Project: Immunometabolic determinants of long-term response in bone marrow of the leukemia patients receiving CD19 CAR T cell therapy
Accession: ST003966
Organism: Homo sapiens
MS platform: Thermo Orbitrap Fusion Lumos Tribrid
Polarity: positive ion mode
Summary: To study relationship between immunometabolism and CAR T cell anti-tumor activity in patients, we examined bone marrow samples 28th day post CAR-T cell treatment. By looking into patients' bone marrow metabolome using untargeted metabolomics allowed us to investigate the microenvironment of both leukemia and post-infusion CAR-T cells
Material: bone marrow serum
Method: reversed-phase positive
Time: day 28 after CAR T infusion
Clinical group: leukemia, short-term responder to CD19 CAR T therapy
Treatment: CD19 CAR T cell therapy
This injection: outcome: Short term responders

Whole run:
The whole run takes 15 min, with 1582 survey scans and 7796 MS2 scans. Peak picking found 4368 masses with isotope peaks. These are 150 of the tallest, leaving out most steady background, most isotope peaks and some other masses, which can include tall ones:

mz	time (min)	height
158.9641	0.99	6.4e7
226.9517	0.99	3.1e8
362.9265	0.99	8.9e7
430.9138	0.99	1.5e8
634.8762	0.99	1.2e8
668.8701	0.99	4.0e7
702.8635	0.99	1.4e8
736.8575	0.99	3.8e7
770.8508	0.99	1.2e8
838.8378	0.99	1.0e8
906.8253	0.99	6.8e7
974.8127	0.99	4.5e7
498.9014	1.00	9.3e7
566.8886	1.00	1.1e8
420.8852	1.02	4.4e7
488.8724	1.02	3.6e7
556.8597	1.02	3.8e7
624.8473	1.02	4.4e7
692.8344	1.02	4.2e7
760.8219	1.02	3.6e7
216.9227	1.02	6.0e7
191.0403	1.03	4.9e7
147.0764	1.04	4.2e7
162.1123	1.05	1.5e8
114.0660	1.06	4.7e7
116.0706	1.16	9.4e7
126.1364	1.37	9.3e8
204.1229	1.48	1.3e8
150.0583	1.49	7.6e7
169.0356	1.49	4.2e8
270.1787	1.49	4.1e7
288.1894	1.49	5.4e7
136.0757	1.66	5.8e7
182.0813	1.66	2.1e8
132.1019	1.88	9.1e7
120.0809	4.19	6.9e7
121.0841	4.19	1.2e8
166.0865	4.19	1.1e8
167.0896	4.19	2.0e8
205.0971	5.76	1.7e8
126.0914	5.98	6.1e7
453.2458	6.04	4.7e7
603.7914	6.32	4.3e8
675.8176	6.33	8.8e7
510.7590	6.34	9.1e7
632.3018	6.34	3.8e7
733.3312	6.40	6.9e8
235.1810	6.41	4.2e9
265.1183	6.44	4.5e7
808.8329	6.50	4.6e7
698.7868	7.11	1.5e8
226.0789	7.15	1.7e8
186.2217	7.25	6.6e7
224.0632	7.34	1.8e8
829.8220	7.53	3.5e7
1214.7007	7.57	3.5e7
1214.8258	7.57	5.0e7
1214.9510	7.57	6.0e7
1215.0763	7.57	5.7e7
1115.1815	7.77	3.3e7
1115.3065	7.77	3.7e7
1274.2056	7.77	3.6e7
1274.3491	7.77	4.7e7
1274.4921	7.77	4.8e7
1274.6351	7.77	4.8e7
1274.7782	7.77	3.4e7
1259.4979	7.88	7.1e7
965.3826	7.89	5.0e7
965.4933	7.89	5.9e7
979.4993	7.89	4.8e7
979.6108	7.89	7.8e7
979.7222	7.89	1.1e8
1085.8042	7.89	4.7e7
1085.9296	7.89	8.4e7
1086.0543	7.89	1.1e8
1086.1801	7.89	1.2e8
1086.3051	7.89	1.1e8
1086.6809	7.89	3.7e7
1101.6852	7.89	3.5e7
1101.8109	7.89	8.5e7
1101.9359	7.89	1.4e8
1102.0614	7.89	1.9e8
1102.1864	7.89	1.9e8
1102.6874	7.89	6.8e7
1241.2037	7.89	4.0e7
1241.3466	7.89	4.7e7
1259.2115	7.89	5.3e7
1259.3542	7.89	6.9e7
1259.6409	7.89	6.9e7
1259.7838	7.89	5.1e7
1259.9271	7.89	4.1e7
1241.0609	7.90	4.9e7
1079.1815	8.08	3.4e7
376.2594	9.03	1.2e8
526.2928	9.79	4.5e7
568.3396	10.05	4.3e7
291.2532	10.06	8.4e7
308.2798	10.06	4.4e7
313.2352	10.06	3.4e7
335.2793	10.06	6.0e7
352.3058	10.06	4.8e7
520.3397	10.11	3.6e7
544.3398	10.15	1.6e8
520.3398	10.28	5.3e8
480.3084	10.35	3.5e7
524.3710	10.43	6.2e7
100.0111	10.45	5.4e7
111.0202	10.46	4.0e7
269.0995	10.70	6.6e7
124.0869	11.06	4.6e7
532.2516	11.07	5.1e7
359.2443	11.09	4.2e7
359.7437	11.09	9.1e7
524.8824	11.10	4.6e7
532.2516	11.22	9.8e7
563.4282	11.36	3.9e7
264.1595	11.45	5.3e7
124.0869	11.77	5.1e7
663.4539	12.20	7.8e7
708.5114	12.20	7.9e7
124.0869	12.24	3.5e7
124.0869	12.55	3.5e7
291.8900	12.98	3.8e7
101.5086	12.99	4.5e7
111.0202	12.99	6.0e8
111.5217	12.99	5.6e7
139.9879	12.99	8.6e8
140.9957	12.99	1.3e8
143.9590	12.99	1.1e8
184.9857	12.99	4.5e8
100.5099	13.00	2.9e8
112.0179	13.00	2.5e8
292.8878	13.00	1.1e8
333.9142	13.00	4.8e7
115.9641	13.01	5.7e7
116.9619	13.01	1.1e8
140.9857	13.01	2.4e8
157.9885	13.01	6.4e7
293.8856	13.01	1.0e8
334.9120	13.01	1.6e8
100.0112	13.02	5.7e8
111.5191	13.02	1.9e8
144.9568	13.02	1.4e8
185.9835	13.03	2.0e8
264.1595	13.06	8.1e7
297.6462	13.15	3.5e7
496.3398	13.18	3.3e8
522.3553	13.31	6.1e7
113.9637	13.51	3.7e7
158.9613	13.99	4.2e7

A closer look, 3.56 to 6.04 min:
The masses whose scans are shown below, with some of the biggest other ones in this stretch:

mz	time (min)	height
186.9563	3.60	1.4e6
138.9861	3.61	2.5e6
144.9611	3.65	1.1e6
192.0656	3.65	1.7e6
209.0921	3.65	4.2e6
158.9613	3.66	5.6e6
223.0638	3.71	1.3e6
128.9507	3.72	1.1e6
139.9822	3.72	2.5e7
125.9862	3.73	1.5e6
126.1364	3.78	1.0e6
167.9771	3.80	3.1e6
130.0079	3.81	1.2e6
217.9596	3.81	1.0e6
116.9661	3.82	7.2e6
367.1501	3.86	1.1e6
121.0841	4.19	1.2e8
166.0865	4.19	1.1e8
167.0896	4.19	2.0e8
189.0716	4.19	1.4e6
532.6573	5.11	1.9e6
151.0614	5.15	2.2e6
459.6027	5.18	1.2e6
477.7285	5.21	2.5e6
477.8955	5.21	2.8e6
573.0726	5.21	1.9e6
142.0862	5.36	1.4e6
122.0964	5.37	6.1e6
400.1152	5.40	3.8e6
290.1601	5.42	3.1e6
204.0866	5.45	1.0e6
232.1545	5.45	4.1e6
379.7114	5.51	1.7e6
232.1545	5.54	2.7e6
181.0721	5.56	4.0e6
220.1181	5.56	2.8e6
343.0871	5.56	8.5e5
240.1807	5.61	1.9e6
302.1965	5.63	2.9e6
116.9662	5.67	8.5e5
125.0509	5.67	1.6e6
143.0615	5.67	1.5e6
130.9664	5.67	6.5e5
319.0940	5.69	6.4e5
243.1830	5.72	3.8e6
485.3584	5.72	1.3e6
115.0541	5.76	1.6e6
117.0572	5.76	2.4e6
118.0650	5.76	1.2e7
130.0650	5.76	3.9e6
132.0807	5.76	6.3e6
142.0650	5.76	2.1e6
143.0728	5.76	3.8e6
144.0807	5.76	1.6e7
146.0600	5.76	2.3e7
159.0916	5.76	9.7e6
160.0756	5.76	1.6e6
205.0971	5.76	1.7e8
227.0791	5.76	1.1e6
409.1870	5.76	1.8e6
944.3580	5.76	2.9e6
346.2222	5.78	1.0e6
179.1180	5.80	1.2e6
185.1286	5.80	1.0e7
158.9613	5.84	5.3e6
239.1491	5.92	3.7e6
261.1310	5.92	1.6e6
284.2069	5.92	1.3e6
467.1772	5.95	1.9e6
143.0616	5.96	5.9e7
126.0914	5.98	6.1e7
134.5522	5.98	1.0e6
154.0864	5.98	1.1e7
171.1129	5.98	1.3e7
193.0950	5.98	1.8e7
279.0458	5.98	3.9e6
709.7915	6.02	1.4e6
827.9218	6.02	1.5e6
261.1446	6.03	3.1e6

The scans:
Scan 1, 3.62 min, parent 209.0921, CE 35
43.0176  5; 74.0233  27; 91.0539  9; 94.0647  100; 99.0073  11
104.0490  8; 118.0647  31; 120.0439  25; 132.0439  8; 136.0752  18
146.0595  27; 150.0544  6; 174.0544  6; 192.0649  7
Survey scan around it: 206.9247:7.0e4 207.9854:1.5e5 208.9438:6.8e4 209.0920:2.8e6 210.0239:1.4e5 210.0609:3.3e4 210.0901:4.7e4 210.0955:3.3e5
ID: C10H12N2O3, seen as [M+H]+. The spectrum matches Kynurenine, Nc1ccccc1C(=O)CC(N)C(=O)O (MSI level 2). Class: Organic oxygen compounds / Organooxygen compounds.

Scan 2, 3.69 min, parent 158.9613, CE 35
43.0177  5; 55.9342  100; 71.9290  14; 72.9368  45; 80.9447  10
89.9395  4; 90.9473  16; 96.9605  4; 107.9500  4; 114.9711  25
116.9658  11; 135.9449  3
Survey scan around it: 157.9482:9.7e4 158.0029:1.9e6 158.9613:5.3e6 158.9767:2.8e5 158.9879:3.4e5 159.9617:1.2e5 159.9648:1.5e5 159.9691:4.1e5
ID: Reads as salt cluster ion.

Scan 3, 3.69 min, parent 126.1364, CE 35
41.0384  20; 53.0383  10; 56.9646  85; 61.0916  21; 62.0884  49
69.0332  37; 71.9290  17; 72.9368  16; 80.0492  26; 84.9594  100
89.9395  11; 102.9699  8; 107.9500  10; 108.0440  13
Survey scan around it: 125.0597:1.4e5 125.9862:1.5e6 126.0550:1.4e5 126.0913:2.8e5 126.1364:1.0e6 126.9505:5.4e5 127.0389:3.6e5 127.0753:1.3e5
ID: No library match. Formula: undetermined. The spectrum may be mixed.

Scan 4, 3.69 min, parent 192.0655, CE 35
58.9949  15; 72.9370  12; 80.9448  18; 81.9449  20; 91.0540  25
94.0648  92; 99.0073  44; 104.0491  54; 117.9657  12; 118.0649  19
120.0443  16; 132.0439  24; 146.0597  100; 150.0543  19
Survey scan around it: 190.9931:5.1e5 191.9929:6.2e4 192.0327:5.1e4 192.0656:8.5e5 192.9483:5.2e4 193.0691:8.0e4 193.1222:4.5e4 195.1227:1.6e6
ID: Appears at about the same time as scan 1, and together they fit one molecule, C10H12N2O3, as [M+H]+ there and [M+H-NH3]+ here. Going by this scan only: [M+H]+ of C10H9NO3; best candidate, uncertain: 4-anilino-4-oxobut-2-enoic acid, O=C(O)C=CC(=O)Nc1ccccc1.
Candidates for C10H9NO3 [M+H]+, with the chance of each: 0.56 4-anilino-4-oxobut-2-enoic acid, O=C(O)C=CC(=O)Nc1ccccc1; 0.44 something else

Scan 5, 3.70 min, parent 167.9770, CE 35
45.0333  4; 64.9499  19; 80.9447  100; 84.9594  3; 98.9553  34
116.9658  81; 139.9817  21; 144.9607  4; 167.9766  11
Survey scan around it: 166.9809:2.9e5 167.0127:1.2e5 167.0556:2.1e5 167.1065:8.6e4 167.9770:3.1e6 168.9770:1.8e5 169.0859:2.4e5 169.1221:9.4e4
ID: Reads as inorganic or metal-containing ion.

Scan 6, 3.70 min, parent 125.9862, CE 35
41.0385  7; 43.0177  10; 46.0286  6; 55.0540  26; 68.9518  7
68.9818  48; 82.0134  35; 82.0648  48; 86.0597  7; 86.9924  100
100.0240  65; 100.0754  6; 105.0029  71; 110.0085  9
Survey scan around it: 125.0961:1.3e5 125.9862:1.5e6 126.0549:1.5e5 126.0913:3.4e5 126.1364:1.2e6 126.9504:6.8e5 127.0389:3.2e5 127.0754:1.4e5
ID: Probably not a sample metabolite as such: magnesium adduct ion, MgC3H4NOS+. The spectrum may be mixed.

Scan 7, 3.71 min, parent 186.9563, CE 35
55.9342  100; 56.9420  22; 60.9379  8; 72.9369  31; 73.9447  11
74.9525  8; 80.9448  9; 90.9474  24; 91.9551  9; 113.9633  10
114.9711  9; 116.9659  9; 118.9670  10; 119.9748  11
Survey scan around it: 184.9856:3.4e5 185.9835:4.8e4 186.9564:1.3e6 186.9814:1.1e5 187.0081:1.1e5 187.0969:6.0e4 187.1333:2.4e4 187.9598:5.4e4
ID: Reads as inorganic or metal-containing ion.

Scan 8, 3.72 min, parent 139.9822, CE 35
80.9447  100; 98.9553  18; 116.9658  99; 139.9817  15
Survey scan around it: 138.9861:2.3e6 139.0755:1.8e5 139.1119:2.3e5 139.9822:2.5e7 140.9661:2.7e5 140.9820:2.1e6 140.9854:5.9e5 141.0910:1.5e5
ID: Reads as inorganic or metal-containing ion.

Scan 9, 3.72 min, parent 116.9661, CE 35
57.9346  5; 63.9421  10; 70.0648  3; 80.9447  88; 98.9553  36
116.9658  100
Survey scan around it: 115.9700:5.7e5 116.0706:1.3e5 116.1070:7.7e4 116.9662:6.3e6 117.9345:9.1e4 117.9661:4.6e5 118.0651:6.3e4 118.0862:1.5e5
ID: Reads as inorganic or metal-containing ion.

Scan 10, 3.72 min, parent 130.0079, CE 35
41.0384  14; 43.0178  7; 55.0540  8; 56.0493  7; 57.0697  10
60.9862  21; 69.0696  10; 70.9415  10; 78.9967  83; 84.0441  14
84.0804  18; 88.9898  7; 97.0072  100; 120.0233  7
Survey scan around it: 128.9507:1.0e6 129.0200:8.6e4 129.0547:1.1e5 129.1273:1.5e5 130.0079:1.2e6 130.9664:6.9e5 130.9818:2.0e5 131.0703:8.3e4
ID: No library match. Formula: undetermined.

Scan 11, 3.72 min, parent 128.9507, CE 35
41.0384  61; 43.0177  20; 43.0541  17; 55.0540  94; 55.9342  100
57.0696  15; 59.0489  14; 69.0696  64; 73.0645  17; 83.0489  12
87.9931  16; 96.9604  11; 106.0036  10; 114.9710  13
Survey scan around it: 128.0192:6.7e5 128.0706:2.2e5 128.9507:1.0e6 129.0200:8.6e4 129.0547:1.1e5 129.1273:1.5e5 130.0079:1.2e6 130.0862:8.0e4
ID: Tentative composition C2H3Cl2O2+. The call may need more than this one scan. Some main peaks are unassigned, so the spectrum may be mixed.

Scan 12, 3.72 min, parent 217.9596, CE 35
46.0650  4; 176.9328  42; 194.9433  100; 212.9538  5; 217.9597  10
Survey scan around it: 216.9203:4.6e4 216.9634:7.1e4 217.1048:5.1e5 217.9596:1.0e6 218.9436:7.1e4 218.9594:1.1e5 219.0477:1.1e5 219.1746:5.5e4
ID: Probably not a sample metabolite as such: salt cluster ion, C4H7NO3NaK2+.

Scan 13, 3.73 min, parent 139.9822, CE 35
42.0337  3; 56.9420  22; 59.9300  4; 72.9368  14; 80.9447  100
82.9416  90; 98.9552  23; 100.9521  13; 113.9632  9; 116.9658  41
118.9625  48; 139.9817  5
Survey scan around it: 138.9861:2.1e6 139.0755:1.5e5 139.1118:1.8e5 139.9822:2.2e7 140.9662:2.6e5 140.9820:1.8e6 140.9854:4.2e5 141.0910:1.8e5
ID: Reads as inorganic or metal-containing ion.

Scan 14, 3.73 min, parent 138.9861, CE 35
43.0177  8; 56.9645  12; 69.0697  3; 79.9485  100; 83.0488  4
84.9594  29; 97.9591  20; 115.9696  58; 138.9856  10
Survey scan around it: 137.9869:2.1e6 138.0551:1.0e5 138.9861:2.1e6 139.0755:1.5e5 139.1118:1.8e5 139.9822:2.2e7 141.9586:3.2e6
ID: Reads as inorganic or metal-containing ion.

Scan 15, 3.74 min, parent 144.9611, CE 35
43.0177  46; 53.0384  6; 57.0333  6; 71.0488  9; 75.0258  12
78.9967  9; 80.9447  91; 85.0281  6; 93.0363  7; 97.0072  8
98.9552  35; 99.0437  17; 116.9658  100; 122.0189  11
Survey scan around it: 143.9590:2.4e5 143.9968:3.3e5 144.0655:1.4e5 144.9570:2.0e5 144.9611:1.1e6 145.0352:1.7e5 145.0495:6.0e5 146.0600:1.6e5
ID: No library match. Formula: undetermined. Mass differences fit CO to 116.9658, CH2O2 to 98.9552, CH2O2 + H2O to 80.9447. The spectrum may be mixed.

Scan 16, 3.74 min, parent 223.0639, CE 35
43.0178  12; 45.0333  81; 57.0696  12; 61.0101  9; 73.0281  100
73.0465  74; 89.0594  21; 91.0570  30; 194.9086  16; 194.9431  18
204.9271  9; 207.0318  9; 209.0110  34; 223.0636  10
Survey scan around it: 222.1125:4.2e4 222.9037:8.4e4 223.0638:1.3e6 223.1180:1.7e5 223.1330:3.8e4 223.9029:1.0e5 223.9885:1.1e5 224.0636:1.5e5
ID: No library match. Formula: undetermined.

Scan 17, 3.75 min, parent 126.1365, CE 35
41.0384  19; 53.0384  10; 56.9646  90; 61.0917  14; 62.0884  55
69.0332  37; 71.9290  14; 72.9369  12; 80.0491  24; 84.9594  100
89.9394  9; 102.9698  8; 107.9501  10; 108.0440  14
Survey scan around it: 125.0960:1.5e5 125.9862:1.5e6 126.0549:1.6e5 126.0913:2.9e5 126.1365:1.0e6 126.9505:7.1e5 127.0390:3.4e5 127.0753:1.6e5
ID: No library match. Formula: undetermined. The spectrum may be mixed.

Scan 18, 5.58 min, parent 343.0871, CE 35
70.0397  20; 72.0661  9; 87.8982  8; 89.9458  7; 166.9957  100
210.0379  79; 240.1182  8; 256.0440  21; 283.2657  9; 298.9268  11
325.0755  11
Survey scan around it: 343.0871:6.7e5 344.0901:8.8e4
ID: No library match. Formula: undetermined. Mass differences fit H2O to 325.0755.

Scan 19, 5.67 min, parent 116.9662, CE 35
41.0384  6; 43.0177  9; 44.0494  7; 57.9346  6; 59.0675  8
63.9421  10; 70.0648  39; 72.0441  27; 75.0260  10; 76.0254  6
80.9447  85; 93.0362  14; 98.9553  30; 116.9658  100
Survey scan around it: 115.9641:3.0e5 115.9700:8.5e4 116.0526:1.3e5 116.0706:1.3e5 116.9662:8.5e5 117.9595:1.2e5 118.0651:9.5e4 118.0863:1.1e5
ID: Reads as inorganic or metal-containing ion. This scan alone may not settle the call.

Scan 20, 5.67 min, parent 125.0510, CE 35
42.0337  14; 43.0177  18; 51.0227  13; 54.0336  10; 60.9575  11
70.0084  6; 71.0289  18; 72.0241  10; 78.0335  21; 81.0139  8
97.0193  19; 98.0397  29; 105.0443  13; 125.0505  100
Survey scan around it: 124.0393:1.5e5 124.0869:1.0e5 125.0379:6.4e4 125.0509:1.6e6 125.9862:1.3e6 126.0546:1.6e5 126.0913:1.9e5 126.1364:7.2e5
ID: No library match. Formula candidates: C6H6FN2+ 0.44. Mass differences fit HF to 105.0443, HCN to 98.0397, C2H4 to 97.0193.

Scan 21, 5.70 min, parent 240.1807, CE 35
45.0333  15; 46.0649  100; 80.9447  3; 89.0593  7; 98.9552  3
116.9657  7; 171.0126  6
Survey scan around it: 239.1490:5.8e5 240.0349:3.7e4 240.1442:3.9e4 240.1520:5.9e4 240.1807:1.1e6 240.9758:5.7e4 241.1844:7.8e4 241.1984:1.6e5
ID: Tentative composition C10H26NO5+. The call may need more than this one scan.

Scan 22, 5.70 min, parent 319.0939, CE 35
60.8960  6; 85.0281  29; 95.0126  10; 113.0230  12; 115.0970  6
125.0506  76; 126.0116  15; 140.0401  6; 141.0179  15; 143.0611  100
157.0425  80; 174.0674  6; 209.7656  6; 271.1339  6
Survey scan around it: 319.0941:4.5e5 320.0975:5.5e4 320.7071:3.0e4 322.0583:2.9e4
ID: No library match. Formula: undetermined. Mass differences fit C6H8O6 to 143.0611.

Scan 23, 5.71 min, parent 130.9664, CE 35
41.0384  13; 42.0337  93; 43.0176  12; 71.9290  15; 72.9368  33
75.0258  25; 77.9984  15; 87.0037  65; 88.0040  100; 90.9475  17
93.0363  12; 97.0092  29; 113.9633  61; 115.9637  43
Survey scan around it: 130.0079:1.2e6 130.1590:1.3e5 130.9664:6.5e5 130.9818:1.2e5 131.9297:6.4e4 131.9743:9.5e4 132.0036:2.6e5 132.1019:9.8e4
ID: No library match. Formula: undetermined.

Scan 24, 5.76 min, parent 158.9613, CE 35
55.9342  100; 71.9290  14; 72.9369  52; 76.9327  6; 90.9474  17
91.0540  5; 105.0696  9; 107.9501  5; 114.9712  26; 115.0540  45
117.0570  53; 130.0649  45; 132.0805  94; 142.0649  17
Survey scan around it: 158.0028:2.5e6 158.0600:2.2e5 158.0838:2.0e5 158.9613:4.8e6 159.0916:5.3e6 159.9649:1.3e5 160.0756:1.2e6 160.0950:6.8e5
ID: Reads as salt cluster ion. The spectrum may be mixed.

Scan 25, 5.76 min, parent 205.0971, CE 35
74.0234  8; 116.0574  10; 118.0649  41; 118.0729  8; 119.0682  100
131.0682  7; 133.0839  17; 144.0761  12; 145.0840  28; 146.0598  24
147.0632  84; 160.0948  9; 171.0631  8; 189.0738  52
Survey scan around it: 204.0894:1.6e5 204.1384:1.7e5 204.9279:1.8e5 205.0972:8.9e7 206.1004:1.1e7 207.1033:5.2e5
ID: Ion formula C11H13N2O2+; adduct and structure open. Some main peaks are unassigned, so the spectrum may be mixed.

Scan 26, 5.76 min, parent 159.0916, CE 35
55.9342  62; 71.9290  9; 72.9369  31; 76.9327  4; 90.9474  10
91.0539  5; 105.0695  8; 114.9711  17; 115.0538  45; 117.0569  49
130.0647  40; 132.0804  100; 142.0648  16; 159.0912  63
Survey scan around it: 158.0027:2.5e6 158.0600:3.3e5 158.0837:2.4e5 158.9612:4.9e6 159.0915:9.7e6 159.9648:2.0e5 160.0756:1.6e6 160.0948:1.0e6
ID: Tentative composition C10H11N2+.
Candidates for C10H12N2O [M+H-H2O]+, with the chance of each: 0.13 2-amino-1-(1H-indol-3-yl)ethanol, NCC(O)c1c[nH]c2ccccc12; 0.87 something else

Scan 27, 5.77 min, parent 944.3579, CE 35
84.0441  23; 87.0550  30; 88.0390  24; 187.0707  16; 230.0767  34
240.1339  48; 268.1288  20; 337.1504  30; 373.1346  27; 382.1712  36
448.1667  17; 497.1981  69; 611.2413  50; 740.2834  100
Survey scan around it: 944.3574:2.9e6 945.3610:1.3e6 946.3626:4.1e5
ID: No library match. Formula: undetermined.

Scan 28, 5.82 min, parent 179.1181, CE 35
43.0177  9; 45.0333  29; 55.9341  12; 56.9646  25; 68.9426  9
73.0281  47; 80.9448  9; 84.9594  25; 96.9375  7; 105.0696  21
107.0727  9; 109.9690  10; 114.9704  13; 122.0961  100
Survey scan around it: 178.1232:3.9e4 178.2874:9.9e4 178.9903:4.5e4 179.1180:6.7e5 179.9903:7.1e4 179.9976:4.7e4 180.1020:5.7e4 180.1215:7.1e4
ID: Tentative composition C10H15N2O+.

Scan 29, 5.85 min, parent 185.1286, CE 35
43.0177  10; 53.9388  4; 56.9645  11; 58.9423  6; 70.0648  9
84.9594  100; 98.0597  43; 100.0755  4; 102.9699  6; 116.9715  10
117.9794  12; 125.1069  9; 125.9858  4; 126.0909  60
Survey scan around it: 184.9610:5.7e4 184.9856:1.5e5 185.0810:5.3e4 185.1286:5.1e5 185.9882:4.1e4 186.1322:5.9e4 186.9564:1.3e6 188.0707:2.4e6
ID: Tentative composition C9H17N2O2+. Some main peaks are unassigned, so the spectrum may be mixed.

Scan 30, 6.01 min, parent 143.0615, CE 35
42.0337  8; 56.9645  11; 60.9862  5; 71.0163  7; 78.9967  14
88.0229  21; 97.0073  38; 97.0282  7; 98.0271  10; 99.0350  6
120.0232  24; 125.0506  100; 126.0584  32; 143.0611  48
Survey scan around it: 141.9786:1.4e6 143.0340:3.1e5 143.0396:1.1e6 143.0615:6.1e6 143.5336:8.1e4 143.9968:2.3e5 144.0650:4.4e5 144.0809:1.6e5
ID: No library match. Formula: undetermined. Mass differences fit H2O to 125.0506.

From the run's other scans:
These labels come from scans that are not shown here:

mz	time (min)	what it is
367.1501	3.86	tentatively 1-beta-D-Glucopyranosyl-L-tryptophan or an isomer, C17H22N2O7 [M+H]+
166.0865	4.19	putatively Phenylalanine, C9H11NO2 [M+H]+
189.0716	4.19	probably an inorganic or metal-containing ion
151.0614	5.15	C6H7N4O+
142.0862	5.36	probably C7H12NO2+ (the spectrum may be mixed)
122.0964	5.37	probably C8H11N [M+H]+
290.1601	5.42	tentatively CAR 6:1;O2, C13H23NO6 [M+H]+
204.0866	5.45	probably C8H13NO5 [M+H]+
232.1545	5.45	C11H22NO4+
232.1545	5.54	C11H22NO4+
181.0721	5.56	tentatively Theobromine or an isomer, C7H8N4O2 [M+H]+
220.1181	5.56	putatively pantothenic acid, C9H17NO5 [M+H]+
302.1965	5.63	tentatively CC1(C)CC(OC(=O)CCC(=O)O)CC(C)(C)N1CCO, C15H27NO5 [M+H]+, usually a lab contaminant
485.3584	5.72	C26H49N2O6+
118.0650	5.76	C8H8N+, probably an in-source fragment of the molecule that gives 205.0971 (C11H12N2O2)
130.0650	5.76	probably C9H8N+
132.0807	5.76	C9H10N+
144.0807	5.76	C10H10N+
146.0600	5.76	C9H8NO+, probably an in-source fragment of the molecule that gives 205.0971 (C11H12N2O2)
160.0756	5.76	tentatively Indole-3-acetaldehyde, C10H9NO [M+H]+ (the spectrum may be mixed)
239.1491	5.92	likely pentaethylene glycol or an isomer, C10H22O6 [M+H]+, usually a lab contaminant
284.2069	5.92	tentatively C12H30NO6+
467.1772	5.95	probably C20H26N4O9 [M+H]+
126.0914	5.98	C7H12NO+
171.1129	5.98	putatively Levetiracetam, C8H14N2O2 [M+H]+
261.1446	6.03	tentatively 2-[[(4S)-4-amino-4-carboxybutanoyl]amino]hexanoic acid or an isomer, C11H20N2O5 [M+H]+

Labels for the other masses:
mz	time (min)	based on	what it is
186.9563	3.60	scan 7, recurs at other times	probably an inorganic or metal-containing ion (perhaps background, or a peak's tail)
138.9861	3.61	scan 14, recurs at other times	probably an inorganic or metal-containing ion (perhaps background, or a peak's tail)
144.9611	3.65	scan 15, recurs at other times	unknown (perhaps background, or a peak's tail)
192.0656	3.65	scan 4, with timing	tentatively 4-anilino-4-oxobut-2-enoic acid, C10H9NO3 [M+H]+, though it may just be [M+H-NH3]+ of the molecule that gives 209.0921 (putatively Kynurenine)
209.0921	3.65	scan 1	putatively Kynurenine, C10H12N2O3 [M+H]+
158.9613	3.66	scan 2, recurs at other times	probably a salt cluster ion (perhaps background, or a peak's tail)
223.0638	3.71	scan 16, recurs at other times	unknown (perhaps background, or a peak's tail)
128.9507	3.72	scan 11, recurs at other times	tentatively C2H3Cl2O2+ (the spectrum may be mixed) (perhaps background, or a peak's tail)
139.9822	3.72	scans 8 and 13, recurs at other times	probably an inorganic or metal-containing ion (perhaps background, or a peak's tail)
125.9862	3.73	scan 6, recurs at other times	probably a magnesium adduct ion (perhaps background, or a peak's tail)
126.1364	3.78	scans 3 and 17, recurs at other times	unknown (perhaps background, or a peak's tail)
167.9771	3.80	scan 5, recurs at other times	probably an inorganic or metal-containing ion (perhaps background, or a peak's tail)
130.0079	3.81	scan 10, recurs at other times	unknown (perhaps background, or a peak's tail)
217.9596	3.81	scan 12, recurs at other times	probably a salt cluster ion (perhaps background, or a peak's tail)
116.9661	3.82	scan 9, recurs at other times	probably an inorganic or metal-containing ion (perhaps background, or a peak's tail)
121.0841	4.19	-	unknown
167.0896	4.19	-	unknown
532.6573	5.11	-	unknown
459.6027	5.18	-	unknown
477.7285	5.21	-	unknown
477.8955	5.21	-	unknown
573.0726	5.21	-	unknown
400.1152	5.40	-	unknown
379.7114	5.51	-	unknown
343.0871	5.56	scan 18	unknown
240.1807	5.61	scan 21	tentatively C10H26NO5+
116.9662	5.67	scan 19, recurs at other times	probably an inorganic or metal-containing ion (perhaps background, or a peak's tail)
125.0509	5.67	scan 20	unknown
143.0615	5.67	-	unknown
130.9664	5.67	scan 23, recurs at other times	unknown (perhaps background, or a peak's tail)
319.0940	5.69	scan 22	unknown
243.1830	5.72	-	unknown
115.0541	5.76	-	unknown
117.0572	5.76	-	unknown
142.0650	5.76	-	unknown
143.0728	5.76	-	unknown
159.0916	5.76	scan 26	tentatively C10H11N2+
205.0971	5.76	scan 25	probably C11H13N2O2+ (the spectrum may be mixed), which with 227.0791, 409.1870, 118.0650 and 146.0600 fits [M+H]+ of C11H12N2O2
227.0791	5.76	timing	probably [M+Na]+ of the molecule that gives 205.0971 (C11H12N2O2)
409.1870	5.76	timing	probably [2M+H]+ of the molecule that gives 205.0971 (C11H12N2O2)
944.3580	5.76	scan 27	unknown
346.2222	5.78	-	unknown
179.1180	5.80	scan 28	tentatively C10H15N2O+
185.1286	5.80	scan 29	tentatively C9H17N2O2+ (the spectrum may be mixed)
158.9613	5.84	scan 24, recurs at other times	probably a salt cluster ion (perhaps background, or a peak's tail)
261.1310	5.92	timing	probably [M+Na]+ of the molecule that gives 239.1491 (likely pentaethylene glycol or an isomer), usually a lab contaminant
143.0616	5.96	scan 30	unknown
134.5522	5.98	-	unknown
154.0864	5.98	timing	probably [M+H-NH3]+ of the molecule that gives 171.1129 (putatively Levetiracetam)
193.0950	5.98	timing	probably [M+Na]+ of the molecule that gives 171.1129 (putatively Levetiracetam)
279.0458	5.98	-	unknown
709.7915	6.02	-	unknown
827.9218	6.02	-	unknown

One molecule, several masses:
- At 5.76 min, 5 masses probably come from one molecule, C11H12N2O2: 205.0971 [M+H]+, 227.0791 [M+Na]+, 409.1870 [2M+H]+, 118.0650 fragment and 146.0600 fragment.
- At 5.92 min, 2 masses probably come from one molecule, likely pentaethylene glycol or an isomer (C10H22O6), usually a lab contaminant: 239.1491 [M+H]+ and 261.1310 [M+Na]+.
- At 5.98 min, 3 masses probably come from one molecule, putatively Levetiracetam (C8H14N2O2): 171.1129 [M+H]+, 193.0950 [M+Na]+ and 154.0864 [M+H-NH3]+.